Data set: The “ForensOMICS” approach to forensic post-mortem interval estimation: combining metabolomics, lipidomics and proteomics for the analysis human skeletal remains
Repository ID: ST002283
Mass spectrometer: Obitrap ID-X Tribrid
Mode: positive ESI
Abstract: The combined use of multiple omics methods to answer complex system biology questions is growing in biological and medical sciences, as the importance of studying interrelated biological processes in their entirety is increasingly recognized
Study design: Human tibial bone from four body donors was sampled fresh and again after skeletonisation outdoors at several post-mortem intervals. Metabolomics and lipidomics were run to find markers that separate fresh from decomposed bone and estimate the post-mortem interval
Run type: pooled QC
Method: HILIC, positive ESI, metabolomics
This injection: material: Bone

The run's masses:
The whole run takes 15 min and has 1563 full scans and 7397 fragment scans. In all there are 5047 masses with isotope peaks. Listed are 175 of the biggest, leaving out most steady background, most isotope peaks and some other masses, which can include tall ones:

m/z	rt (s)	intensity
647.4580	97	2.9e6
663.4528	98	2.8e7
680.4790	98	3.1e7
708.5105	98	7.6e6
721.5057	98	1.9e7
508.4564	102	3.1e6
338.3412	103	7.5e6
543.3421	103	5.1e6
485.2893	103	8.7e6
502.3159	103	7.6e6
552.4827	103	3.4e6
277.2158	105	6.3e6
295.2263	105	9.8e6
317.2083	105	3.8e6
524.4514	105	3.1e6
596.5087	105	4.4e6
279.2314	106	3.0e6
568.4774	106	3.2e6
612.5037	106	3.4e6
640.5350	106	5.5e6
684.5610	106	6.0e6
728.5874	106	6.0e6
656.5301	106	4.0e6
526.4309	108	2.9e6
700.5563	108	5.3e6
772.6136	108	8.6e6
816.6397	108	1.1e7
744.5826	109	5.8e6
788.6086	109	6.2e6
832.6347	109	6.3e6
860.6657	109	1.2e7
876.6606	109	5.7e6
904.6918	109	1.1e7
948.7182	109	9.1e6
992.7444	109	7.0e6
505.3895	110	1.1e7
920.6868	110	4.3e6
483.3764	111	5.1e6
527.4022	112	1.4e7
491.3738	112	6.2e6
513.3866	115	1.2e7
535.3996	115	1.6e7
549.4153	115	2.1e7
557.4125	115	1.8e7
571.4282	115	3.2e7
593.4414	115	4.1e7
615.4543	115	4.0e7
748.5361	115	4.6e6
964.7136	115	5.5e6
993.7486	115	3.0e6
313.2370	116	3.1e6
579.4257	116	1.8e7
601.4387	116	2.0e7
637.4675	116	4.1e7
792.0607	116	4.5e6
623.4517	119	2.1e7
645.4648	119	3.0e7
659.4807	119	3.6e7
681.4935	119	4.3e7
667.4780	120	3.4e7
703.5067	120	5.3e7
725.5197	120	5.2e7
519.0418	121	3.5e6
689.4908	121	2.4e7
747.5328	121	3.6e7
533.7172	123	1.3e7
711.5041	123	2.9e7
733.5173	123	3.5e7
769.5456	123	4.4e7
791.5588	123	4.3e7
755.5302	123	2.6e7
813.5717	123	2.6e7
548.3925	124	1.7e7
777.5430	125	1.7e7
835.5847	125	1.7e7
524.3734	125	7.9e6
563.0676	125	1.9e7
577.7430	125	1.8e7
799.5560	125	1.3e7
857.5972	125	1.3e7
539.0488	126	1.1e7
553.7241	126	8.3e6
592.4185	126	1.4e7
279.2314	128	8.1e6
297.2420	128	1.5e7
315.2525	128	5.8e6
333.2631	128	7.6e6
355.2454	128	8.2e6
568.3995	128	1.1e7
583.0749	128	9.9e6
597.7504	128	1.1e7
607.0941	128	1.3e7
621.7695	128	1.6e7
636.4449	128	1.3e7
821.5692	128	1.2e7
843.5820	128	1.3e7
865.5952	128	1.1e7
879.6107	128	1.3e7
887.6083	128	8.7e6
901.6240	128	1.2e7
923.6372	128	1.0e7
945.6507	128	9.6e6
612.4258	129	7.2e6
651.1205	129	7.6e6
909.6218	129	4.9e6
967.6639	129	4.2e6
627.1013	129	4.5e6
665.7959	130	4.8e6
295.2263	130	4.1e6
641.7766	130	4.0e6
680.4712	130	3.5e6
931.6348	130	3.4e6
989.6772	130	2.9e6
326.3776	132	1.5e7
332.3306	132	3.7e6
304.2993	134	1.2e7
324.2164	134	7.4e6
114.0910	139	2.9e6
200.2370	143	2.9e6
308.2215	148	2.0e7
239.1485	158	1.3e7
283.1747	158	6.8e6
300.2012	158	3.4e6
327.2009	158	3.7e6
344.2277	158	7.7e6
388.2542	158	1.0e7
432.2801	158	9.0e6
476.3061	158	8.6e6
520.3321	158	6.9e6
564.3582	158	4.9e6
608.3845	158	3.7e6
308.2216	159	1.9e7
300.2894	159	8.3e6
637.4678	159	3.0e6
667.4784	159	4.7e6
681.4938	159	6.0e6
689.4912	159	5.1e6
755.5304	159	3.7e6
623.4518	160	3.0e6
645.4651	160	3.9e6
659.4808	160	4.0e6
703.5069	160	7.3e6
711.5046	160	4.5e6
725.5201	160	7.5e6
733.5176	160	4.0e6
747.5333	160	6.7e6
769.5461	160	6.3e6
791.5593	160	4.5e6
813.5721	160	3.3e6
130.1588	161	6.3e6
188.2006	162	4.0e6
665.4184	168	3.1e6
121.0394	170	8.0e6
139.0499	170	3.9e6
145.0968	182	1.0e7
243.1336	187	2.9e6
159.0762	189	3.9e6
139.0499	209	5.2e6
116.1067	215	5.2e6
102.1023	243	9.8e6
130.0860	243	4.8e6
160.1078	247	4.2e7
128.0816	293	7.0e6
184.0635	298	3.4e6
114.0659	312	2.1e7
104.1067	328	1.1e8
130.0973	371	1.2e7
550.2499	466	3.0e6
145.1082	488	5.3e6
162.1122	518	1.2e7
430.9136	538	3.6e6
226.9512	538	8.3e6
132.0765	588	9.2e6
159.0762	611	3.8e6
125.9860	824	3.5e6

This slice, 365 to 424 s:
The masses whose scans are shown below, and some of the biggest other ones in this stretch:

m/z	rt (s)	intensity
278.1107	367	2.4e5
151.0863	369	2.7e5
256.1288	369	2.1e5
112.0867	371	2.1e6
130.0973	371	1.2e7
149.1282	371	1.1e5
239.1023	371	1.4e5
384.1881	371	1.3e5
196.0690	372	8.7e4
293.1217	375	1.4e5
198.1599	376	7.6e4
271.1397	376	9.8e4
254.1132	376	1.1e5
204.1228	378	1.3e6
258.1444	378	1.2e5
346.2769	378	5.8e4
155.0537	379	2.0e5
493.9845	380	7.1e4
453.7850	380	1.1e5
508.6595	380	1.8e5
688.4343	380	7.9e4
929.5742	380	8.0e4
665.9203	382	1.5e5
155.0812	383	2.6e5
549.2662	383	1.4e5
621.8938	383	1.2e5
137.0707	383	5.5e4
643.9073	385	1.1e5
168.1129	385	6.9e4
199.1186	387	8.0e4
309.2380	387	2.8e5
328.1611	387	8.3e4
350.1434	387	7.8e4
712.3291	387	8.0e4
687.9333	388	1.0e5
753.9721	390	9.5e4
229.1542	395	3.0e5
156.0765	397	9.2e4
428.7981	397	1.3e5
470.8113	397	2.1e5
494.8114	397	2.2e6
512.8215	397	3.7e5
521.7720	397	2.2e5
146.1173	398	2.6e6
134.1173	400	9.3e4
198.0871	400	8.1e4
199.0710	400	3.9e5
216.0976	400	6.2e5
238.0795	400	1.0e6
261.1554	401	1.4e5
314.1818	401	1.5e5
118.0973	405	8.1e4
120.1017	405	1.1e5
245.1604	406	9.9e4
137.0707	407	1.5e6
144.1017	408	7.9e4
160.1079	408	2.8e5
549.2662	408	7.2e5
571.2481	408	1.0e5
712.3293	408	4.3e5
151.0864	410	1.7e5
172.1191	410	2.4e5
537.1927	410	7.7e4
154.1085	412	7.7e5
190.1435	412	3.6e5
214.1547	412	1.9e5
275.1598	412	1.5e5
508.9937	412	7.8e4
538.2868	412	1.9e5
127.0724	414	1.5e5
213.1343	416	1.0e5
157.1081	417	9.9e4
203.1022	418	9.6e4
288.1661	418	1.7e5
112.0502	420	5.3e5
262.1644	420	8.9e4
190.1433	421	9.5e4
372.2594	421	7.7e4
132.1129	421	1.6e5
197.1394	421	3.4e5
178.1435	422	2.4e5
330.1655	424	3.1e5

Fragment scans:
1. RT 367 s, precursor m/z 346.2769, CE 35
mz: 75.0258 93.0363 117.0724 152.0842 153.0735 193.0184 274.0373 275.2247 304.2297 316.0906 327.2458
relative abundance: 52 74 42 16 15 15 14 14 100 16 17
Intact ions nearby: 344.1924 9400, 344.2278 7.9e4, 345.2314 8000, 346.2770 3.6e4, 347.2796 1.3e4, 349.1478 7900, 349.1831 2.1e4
Candidate ion formulas, none certain: C19H40NO2S+ 0.11. Precursor loses C3H6 to 304.2297.

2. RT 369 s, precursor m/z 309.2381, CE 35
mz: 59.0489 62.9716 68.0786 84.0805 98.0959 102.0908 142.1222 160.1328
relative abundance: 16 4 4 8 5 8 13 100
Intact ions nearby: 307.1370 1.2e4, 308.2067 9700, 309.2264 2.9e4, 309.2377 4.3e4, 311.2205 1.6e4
C14H33N2O5+; most likely C14H32N2O5 as [M+H]+. No structure assigned. (p = 0.96).
Ranked candidates for C14H32N2O5 [M+H]+:
- 0.12 CC(O)CN(CC[N+]([O-])(CC(C)O)CC(C)O)CC(C)O (in silico)
- 0.06 CC(O)CN(CCN(CC(C)O)CC(O)CO)CC(C)O (in silico)
- 0.82 other
Assigned peaks:
- 59.0489: C3H7O+
- 84.0805: C5H10N+
- 98.0959: C6H12N+
- 102.0908: C5H12NO+
- 142.1222: C8H16NO+
- 160.1328: C8H18NO2+ loss of C6H15NO3

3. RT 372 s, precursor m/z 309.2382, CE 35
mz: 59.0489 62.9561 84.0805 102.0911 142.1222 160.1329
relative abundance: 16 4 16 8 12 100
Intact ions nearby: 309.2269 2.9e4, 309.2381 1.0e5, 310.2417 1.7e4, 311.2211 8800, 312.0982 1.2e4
C14H33N2O5+; most likely C14H32N2O5 as [M+H]+. No structure assigned. (p = 0.95).
Ranked candidates for C14H32N2O5 [M+H]+:
- 0.12 CC(O)CN(CC[N+]([O-])(CC(C)O)CC(C)O)CC(C)O (in silico)
- 0.06 CC(O)CN(CCN(CC(C)O)CC(O)CO)CC(C)O (in silico)
- 0.82 other
Assigned peaks:
- 59.0489: C3H7O+
- 84.0805: C5H10N+
- 102.0911: C5H12NO+
- 142.1222: C8H16NO+
- 160.1329: C8H18NO2+ loss of C6H15NO3

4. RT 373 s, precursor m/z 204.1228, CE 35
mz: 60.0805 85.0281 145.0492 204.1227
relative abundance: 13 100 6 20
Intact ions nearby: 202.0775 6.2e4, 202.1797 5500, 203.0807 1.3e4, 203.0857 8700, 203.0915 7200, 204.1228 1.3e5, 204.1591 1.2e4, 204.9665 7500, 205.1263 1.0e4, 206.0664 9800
The ion is C9H18NO4+. (p = 1.00).
Assigned peaks:
- 60.0805: C3H10N+ loss of C6H8O4
- 85.0281: C4H5O2+ loss of C5H13NO2
- 145.0492: C6H9O4+ loss of C3H9N
- 204.1227: C9H18NO4+ (precursor)

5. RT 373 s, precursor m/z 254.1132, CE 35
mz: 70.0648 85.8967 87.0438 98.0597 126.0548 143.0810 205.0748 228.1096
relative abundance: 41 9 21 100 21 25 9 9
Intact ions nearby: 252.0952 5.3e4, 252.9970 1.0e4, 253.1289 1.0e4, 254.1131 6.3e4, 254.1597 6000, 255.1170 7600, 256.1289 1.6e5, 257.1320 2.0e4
The ion is C11H16N3O4+. (p = 1.00). Likely class: Carboxylic acids and derivatives.
Assigned peaks:
- 70.0648: C4H8N+ loss of C7H8N2O4
- 87.0438: C4H7O2+ loss of C7H9N3O2
- 98.0597: C5H8NO+ loss of C6H8N2O3
- 126.0548: C6H8NO2+ loss of C5H8N2O2
- 143.0810: C6H11N2O2+ loss of C5H5NO2

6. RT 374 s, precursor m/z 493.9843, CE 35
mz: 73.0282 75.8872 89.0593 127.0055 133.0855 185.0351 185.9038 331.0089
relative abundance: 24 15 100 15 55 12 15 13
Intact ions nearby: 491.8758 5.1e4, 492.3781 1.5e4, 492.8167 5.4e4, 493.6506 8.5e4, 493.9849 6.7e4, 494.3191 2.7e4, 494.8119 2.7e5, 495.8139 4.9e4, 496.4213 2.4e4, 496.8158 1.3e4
Unknown. The spectrum may be mixed.

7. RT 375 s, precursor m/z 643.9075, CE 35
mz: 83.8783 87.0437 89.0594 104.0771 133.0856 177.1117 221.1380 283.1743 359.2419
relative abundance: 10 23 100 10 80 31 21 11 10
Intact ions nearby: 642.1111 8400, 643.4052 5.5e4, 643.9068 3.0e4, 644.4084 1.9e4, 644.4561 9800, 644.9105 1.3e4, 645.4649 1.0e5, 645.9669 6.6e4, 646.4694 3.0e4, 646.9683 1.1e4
Unknown. The spectrum may be mixed.

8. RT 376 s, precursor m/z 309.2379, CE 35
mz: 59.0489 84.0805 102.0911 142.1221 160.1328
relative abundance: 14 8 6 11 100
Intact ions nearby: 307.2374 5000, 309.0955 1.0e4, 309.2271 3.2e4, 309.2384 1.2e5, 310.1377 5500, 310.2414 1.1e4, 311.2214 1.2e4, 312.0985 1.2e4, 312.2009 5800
C14H33N2O5+; most likely C14H32N2O5 as [M+H]+. No structure assigned. (p = 0.96).
Ranked candidates for C14H32N2O5 [M+H]+:
- 0.12 CC(O)CN(CC[N+]([O-])(CC(C)O)CC(C)O)CC(C)O (in silico)
- 0.06 CC(O)CN(CCN(CC(C)O)CC(O)CO)CC(C)O (in silico)
- 0.82 other
Assigned peaks:
- 59.0489: C3H7O+
- 84.0805: C5H10N+
- 102.0911: C5H12NO+
- 142.1221: C8H16NO+
- 160.1328: C8H18NO2+ loss of C6H15NO3

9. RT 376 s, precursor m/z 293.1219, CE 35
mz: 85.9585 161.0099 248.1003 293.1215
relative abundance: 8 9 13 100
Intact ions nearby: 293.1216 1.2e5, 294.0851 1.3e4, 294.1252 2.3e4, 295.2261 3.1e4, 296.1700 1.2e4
C11H18N4NaO4+; most likely C11H18N4O4 as [M+Na]+. No structure assigned. Another ion of the same compound would help confirm this. (p = 0.76).
Assigned peaks:
- 248.1003: C10H15N3NaO3+ loss of CH3NO
- 293.1215: C11H18N4NaO4+ (precursor)

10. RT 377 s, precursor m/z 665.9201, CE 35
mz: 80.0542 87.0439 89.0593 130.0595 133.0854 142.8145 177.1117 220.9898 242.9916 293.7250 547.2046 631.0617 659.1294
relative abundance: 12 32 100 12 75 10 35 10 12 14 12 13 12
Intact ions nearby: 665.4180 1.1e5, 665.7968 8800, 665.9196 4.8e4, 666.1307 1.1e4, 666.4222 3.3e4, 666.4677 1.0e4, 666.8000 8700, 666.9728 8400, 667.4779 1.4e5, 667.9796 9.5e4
Unknown. The spectrum may be mixed.

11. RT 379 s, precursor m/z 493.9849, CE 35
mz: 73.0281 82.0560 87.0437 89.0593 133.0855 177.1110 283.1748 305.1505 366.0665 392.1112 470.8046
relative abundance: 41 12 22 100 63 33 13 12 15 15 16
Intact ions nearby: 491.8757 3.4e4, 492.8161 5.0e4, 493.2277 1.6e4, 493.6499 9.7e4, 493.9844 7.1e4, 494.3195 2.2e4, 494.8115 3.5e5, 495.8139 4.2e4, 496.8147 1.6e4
Unknown. The spectrum may be mixed.

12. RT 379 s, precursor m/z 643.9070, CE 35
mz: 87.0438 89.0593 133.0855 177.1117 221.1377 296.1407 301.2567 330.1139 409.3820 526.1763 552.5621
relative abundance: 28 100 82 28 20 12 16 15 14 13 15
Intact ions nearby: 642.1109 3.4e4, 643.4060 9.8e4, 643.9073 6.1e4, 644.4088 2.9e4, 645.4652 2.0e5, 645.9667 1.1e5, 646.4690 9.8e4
No annotation. The spectrum may be mixed.

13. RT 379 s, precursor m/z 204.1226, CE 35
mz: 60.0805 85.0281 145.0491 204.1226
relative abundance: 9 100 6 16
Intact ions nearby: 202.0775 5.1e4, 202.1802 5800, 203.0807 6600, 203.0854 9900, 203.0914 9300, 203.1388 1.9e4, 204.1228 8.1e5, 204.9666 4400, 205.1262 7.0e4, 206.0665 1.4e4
C9H17NO4, seen as [M+H]+. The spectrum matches Acetylcarnitine, CC(=O)OC(CC(=O)[O-])C[N+](C)(C)C (MSI level 2).
Assigned peaks:
- 60.0805: C3H10N+ protonated trimethylamine
- 85.0281: C4H5O2+ acylcarnitine marker
- 145.0491: C6H9O4+ loss of C3H9N
- 204.1226: C9H18NO4+ (precursor)

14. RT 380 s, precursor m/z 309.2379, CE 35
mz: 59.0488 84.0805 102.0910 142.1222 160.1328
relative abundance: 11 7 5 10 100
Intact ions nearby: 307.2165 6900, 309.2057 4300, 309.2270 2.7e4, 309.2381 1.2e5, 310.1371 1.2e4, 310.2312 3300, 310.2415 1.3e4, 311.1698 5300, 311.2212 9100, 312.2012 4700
C14H33N2O5+; most likely C14H32N2O5 as [M+H]+. No structure assigned. (p = 0.96). Likely class: Organonitrogen compounds.
Ranked candidates for C14H32N2O5 [M+H]+:
- 0.12 CC(O)CN(CC[N+]([O-])(CC(C)O)CC(C)O)CC(C)O (in silico)
- 0.06 CC(O)CN(CCN(CC(C)O)CC(O)CO)CC(C)O (in silico)
- 0.82 other
Assigned peaks:
- 59.0488: C3H7O+
- 84.0805: C5H10N+
- 102.0910: C5H12NO+
- 142.1222: C8H16NO+
- 160.1328: C8H18NO2+ loss of C6H15NO3

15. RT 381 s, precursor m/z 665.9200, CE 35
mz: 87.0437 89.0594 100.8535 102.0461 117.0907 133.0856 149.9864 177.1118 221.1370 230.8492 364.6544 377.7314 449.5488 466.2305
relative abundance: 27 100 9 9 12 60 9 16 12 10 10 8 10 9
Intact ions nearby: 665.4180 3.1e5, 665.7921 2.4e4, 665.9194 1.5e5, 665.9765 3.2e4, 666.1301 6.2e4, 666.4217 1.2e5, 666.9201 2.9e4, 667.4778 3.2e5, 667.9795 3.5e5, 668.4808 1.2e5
No confident match or formula. The spectrum may be mixed.

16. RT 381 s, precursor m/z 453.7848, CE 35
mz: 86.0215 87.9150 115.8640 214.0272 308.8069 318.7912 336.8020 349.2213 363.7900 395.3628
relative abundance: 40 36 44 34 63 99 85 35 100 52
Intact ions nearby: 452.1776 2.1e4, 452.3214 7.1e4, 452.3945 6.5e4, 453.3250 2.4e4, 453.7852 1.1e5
Reads as inorganic or metal-containing ion. (p = 0.65)

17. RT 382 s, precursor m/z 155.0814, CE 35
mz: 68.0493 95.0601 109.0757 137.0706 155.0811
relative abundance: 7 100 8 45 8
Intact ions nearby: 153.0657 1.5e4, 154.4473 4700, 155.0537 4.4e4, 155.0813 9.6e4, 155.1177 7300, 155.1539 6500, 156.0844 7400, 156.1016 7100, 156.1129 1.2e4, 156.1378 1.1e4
C7H11N2O2+; most likely C7H10N2O2 as [M+H]+. No structure assigned. (p = 1.00).
Ranked candidates for C7H10N2O2 [M+H]+:
- 0.23 3-(1-methylimidazol-4-yl)propanoic acid, Cn1cnc(CCC(=O)O)c1
- 0.77 other
Assigned peaks:
- 68.0493: C4H6N+ loss of C3H5NO2
- 95.0601: C5H7N2+ loss of C2H4O2
- 109.0757: C6H9N2+ loss of CH2O2
- 137.0706: C7H9N2O+ loss of H2O
- 155.0811: C7H11N2O2+ (precursor)

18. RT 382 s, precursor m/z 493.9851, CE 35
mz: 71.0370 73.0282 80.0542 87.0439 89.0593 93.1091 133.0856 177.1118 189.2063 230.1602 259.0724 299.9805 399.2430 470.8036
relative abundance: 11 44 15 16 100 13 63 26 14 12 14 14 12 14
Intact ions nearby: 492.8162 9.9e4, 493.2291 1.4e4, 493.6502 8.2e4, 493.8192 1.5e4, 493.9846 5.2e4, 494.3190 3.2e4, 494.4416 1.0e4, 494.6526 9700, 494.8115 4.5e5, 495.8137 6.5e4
No confident match or formula. The spectrum may be mixed.

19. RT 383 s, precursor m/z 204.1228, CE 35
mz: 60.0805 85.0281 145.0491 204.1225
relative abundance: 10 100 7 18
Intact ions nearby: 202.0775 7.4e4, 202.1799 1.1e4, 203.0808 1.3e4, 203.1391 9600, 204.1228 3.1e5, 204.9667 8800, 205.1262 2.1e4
The ion is C9H18NO4+. (p = 1.00).
Assigned peaks:
- 60.0805: C3H10N+ loss of C6H8O4
- 85.0281: C4H5O2+ loss of C5H13NO2
- 145.0491: C6H9O4+ loss of C3H9N
- 204.1225: C9H18NO4+ (precursor)

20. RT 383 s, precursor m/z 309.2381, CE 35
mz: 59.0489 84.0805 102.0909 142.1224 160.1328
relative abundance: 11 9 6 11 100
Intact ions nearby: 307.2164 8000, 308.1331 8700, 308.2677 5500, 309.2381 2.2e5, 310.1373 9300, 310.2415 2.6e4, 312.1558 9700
C14H33N2O5+; most likely C14H32N2O5 as [M+H]+. No structure assigned. (p = 0.96).
Ranked candidates for C14H32N2O5 [M+H]+:
- 0.12 CC(O)CN(CC[N+]([O-])(CC(C)O)CC(C)O)CC(C)O (in silico)
- 0.06 CC(O)CN(CCN(CC(C)O)CC(O)CO)CC(C)O (in silico)
- 0.82 other
Assigned peaks:
- 59.0489: C3H7O+
- 84.0805: C5H10N+
- 102.0909: C5H12NO+
- 142.1224: C8H16NO+
- 160.1328: C8H18NO2+ loss of C6H15NO3

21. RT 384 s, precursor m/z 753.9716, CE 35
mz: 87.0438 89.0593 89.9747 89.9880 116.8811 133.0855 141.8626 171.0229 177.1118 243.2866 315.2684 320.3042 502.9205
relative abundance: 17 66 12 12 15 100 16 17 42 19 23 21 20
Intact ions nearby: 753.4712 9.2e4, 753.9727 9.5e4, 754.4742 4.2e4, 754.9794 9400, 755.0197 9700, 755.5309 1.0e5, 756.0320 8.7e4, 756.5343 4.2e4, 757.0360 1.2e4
Unknown. The spectrum may be mixed.

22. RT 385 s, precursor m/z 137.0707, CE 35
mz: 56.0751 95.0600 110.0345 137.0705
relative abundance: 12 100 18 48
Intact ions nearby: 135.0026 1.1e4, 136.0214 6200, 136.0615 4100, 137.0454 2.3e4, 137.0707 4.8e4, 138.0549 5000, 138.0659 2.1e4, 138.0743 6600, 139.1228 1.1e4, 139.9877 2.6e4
Elutes with scan 17, and together they fit one molecule, C7H10N2O2, as [M+H]+ there and [M+H-H2O]+ here. So this ion is probably C7H9N2O+.
Assigned peaks:
- 95.0600: C5H7N2+ loss of C2H2O
- 137.0705: C7H9N2O+ (precursor)

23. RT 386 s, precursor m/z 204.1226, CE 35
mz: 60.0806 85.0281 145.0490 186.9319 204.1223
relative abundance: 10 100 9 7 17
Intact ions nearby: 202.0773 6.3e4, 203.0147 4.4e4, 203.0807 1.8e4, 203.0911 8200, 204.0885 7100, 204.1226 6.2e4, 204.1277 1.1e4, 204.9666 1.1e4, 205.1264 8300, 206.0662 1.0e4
The ion is C9H18NO4+. (p = 1.00).
Assigned peaks:
- 60.0806: C3H10N+ loss of C6H8O4
- 85.0281: C4H5O2+ loss of C5H13NO2
- 145.0490: C6H9O4+ loss of C3H9N
- 204.1223: C9H18NO4+ (precursor)

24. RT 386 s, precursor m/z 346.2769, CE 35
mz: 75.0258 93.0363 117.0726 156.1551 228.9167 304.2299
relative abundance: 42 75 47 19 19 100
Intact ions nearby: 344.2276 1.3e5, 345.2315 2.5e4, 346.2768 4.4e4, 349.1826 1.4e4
Formula C19H39NO2S ([M+H]+), rings plus double bonds: 1. No structure assigned.
Assigned peaks:
- 75.0258: C3H7S+
- 93.0363: C3H9OS+
- 117.0726: C6H13S+
- 304.2299: C16H34NO2S+ loss of C3H6

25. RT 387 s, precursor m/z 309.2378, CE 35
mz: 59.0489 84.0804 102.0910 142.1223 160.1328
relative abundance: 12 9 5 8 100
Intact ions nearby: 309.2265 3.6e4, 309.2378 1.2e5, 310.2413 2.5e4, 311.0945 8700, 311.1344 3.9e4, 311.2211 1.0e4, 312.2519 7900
C14H33N2O5+; most likely C14H32N2O5 as [M+H]+. No structure assigned. (p = 0.96).
Ranked candidates for C14H32N2O5 [M+H]+:
- 0.12 CC(O)CN(CC[N+]([O-])(CC(C)O)CC(C)O)CC(C)O (in silico)
- 0.06 CC(O)CN(CCN(CC(C)O)CC(O)CO)CC(C)O (in silico)
- 0.82 other
Assigned peaks:
- 59.0489: C3H7O+
- 84.0804: C5H10N+
- 102.0910: C5H12NO+
- 142.1223: C8H16NO+
- 160.1328: C8H18NO2+ loss of C6H15NO3

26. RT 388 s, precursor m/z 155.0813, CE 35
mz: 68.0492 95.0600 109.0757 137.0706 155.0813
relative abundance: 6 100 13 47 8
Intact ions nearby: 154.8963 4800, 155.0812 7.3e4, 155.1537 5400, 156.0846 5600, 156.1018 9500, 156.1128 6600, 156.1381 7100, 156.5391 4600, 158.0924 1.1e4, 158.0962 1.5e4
C7H11N2O2+; most likely C7H10N2O2 as [M+H]+. No structure assigned. (p = 1.00).
Ranked candidates for C7H10N2O2 [M+H]+:
- 0.23 3-(1-methylimidazol-4-yl)propanoic acid, Cn1cnc(CCC(=O)O)c1
- 0.77 other
Assigned peaks:
- 68.0492: C4H6N+ loss of C3H5NO2
- 95.0600: C5H7N2+ loss of C2H4O2
- 109.0757: C6H9N2+ loss of CH2O2
- 137.0706: C7H9N2O+ loss of H2O
- 155.0813: C7H11N2O2+ (precursor)

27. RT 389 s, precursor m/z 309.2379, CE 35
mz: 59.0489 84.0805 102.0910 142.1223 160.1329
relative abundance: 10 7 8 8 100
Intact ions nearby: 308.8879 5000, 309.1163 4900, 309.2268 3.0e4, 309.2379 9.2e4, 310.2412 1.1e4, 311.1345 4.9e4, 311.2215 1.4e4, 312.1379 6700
C14H33N2O5+; most likely C14H32N2O5 as [M+H]+. No structure assigned. (p = 0.96).
Ranked candidates for C14H32N2O5 [M+H]+:
- 0.12 CC(O)CN(CC[N+]([O-])(CC(C)O)CC(C)O)CC(C)O (in silico)
- 0.06 CC(O)CN(CCN(CC(C)O)CC(O)CO)CC(C)O (in silico)
- 0.82 other
Assigned peaks:
- 59.0489: C3H7O+
- 84.0805: C5H10N+
- 102.0910: C5H12NO+
- 142.1223: C8H16NO+
- 160.1329: C8H18NO2+ loss of C6H15NO3

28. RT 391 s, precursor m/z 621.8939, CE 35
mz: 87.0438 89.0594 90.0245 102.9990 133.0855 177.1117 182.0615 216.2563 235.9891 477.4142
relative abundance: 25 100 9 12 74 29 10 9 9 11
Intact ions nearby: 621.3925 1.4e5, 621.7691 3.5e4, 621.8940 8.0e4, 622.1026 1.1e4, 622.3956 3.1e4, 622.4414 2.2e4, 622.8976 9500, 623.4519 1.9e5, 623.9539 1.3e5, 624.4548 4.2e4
No annotation. The spectrum may be mixed.

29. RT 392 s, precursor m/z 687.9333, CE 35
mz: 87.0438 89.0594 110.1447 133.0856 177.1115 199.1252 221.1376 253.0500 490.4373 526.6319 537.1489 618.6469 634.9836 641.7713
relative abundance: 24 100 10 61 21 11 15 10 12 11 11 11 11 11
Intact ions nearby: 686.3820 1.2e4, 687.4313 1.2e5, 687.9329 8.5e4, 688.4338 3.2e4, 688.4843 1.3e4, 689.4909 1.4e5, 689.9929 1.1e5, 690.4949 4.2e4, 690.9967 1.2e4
No annotation. The spectrum may be mixed.

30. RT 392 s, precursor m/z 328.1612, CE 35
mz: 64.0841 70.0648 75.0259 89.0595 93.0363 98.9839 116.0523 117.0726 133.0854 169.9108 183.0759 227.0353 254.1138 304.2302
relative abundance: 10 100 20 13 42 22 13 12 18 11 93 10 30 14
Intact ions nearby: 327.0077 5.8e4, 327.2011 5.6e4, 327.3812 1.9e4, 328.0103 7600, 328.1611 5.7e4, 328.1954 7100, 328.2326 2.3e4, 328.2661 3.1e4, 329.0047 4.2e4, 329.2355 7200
The ion is C13H22N5O5+. Another ion of the same compound would help confirm this. (p = 0.91).
Assigned peaks:
- 70.0648: C4H8N+
- 89.0595: C4H9O2+
- 133.0854: C6H13O3+ loss of C7H9N5O2
- 183.0759: C8H11N2O3+ loss of C5H11N3O2

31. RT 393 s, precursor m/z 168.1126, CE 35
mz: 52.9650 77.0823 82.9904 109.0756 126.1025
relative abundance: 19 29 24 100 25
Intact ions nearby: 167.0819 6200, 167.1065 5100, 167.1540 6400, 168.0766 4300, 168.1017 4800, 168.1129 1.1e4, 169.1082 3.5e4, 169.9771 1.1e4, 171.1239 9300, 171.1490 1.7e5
C8H14N3O+; most likely C8H13N3O as [M+H]+. No structure assigned. (p = 0.77).
Assigned peaks:
- 109.0756: C6H9N2+ loss of C2H5NO
- 126.1025: C6H12N3+ loss of C2H2O

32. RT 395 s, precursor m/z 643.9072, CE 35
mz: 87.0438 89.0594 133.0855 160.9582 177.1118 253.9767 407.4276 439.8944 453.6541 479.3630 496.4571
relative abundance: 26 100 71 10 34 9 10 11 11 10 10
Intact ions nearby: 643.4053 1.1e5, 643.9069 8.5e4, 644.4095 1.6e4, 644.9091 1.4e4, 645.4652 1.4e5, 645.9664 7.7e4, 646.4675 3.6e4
Unknown. The spectrum may be mixed.

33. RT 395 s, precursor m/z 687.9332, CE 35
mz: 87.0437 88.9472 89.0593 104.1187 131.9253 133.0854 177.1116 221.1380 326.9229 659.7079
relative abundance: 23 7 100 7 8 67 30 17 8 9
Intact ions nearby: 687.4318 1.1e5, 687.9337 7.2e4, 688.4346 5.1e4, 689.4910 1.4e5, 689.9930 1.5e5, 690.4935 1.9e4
No annotation. The spectrum may be mixed.

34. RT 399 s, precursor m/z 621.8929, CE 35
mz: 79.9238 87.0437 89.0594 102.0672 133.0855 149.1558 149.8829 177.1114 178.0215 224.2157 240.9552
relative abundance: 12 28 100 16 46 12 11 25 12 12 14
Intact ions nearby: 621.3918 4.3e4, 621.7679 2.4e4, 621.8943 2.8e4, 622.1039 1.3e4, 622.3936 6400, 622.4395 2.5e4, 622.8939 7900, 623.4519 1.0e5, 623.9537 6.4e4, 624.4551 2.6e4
Candidate ion formulas, none certain: C13H14BrNNaO19S+ 0.60. The first would be C13H14BrNO19S as [M+Na]+. Under C13H14BrNNaO19S+: fragment formulas: 89.0594 C4H9O2+, 87.0437 C4H7O2+. The spectrum may be mixed.

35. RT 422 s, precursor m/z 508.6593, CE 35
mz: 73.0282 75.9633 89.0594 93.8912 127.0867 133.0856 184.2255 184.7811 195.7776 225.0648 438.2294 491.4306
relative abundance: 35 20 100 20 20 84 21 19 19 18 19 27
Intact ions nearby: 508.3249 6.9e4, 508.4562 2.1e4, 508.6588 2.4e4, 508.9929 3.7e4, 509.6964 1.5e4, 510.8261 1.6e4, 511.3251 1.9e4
Unassigned. The spectrum may be mixed.

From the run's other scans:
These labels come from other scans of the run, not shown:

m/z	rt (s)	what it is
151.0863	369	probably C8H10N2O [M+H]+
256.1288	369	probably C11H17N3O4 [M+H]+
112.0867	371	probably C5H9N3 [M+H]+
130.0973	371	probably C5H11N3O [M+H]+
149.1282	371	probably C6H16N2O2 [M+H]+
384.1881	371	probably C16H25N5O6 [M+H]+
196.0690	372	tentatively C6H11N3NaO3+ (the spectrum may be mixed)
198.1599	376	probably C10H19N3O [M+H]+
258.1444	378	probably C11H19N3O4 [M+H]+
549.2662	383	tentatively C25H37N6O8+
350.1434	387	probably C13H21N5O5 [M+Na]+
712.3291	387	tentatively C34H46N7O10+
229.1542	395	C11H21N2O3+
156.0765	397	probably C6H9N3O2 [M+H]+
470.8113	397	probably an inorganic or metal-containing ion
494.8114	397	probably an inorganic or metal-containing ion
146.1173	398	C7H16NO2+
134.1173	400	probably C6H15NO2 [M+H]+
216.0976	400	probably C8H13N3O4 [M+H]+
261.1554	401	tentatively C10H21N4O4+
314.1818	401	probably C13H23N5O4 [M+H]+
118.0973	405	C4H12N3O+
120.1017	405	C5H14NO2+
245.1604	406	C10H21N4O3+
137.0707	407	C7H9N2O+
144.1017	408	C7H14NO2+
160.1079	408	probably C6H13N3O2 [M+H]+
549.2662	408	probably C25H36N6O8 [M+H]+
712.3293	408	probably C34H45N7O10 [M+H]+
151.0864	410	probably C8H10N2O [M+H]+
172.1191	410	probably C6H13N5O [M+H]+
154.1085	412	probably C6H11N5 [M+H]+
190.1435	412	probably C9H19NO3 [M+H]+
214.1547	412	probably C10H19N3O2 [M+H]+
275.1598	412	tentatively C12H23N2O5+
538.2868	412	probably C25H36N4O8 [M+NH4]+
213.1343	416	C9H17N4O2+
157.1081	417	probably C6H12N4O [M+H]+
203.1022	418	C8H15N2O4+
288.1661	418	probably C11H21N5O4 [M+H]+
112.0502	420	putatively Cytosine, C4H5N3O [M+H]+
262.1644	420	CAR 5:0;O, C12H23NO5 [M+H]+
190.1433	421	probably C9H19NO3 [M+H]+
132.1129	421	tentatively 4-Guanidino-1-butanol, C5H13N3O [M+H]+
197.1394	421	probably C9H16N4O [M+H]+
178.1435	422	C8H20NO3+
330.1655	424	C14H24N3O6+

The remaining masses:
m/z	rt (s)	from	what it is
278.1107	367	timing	probably [M+Na]+ of the molecule that gives 256.1288 (C11H17N3O4)
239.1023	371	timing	probably [M+H-NH3]+ of the molecule that gives 256.1288 (C11H17N3O4)
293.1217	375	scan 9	probably C11H18N4O4 [M+Na]+
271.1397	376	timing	probably [M+H]+ of the molecule that gives 293.1217 (C11H18N4O4)
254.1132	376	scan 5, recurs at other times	C11H16N3O4+ (perhaps background, or a peak's tail)
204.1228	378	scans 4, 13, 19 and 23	putatively Acetylcarnitine, C9H17NO4 [M+H]+
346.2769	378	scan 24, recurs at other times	probably C19H39NO2S [M+H]+ (perhaps background, or a peak's tail)
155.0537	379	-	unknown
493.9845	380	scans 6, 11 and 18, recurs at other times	unknown (perhaps background, or a peak's tail)
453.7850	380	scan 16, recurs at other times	probably an inorganic or metal-containing ion (perhaps background, or a peak's tail)
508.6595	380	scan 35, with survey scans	probably an isotope peak of 508.3250
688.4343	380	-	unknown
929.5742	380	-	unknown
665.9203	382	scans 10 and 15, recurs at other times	unknown (perhaps background, or a peak's tail)
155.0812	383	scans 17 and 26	probably C7H10N2O2 [M+H]+
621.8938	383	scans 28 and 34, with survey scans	probably an isotope peak of 621.3922
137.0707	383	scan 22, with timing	probably [M+H-H2O]+ of the molecule that gives 155.0812 (C7H10N2O2)
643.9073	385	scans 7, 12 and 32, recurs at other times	unknown (perhaps background, or a peak's tail)
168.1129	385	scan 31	probably C8H13N3O [M+H]+
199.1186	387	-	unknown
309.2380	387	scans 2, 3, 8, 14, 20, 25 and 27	probably C14H32N2O5 [M+H]+
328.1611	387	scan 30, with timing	probably [M+H]+ of the molecule that gives 350.1434 (C13H21N5O5)
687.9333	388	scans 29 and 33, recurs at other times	unknown (perhaps background, or a peak's tail)
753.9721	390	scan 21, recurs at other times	unknown (perhaps background, or a peak's tail)
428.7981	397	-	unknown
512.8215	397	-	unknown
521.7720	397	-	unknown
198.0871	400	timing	probably [M+H-H2O]+ of the molecule that gives 216.0976 (C8H13N3O4)
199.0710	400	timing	probably [M+H-NH3]+ of the molecule that gives 216.0976 (C8H13N3O4)
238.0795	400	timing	probably [M+Na]+ of the molecule that gives 216.0976 (C8H13N3O4)
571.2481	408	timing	probably [M+Na]+ of the molecule that gives 549.2662 (C25H36N6O8)
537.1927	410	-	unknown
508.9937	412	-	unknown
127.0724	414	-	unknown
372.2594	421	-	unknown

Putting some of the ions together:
- At 369 s, 3 masses probably come from one molecule, C11H17N3O4: 256.1288 [M+H]+, 278.1107 [M+Na]+ and 239.1023 [M+H-NH3]+.
- At 375 s, 2 masses probably come from one molecule, C11H18N4O4: 293.1217 [M+Na]+ and 271.1397 [M+H]+.
- At 383 s, 2 masses probably come from one molecule, C7H10N2O2: 155.0812 [M+H]+ and 137.0707 [M+H-H2O]+.
- At 387 s, 2 masses probably come from one molecule, C13H21N5O5: 350.1434 [M+Na]+ and 328.1611 [M+H]+.
- At 400 s, 4 masses probably come from one molecule, C8H13N3O4: 216.0976 [M+H]+, 238.0795 [M+Na]+, 198.0871 [M+H-H2O]+ and 199.0710 [M+H-NH3]+.
- At 408 s, 2 masses probably come from one molecule, C25H36N6O8: 549.2662 [M+H]+ and 571.2481 [M+Na]+.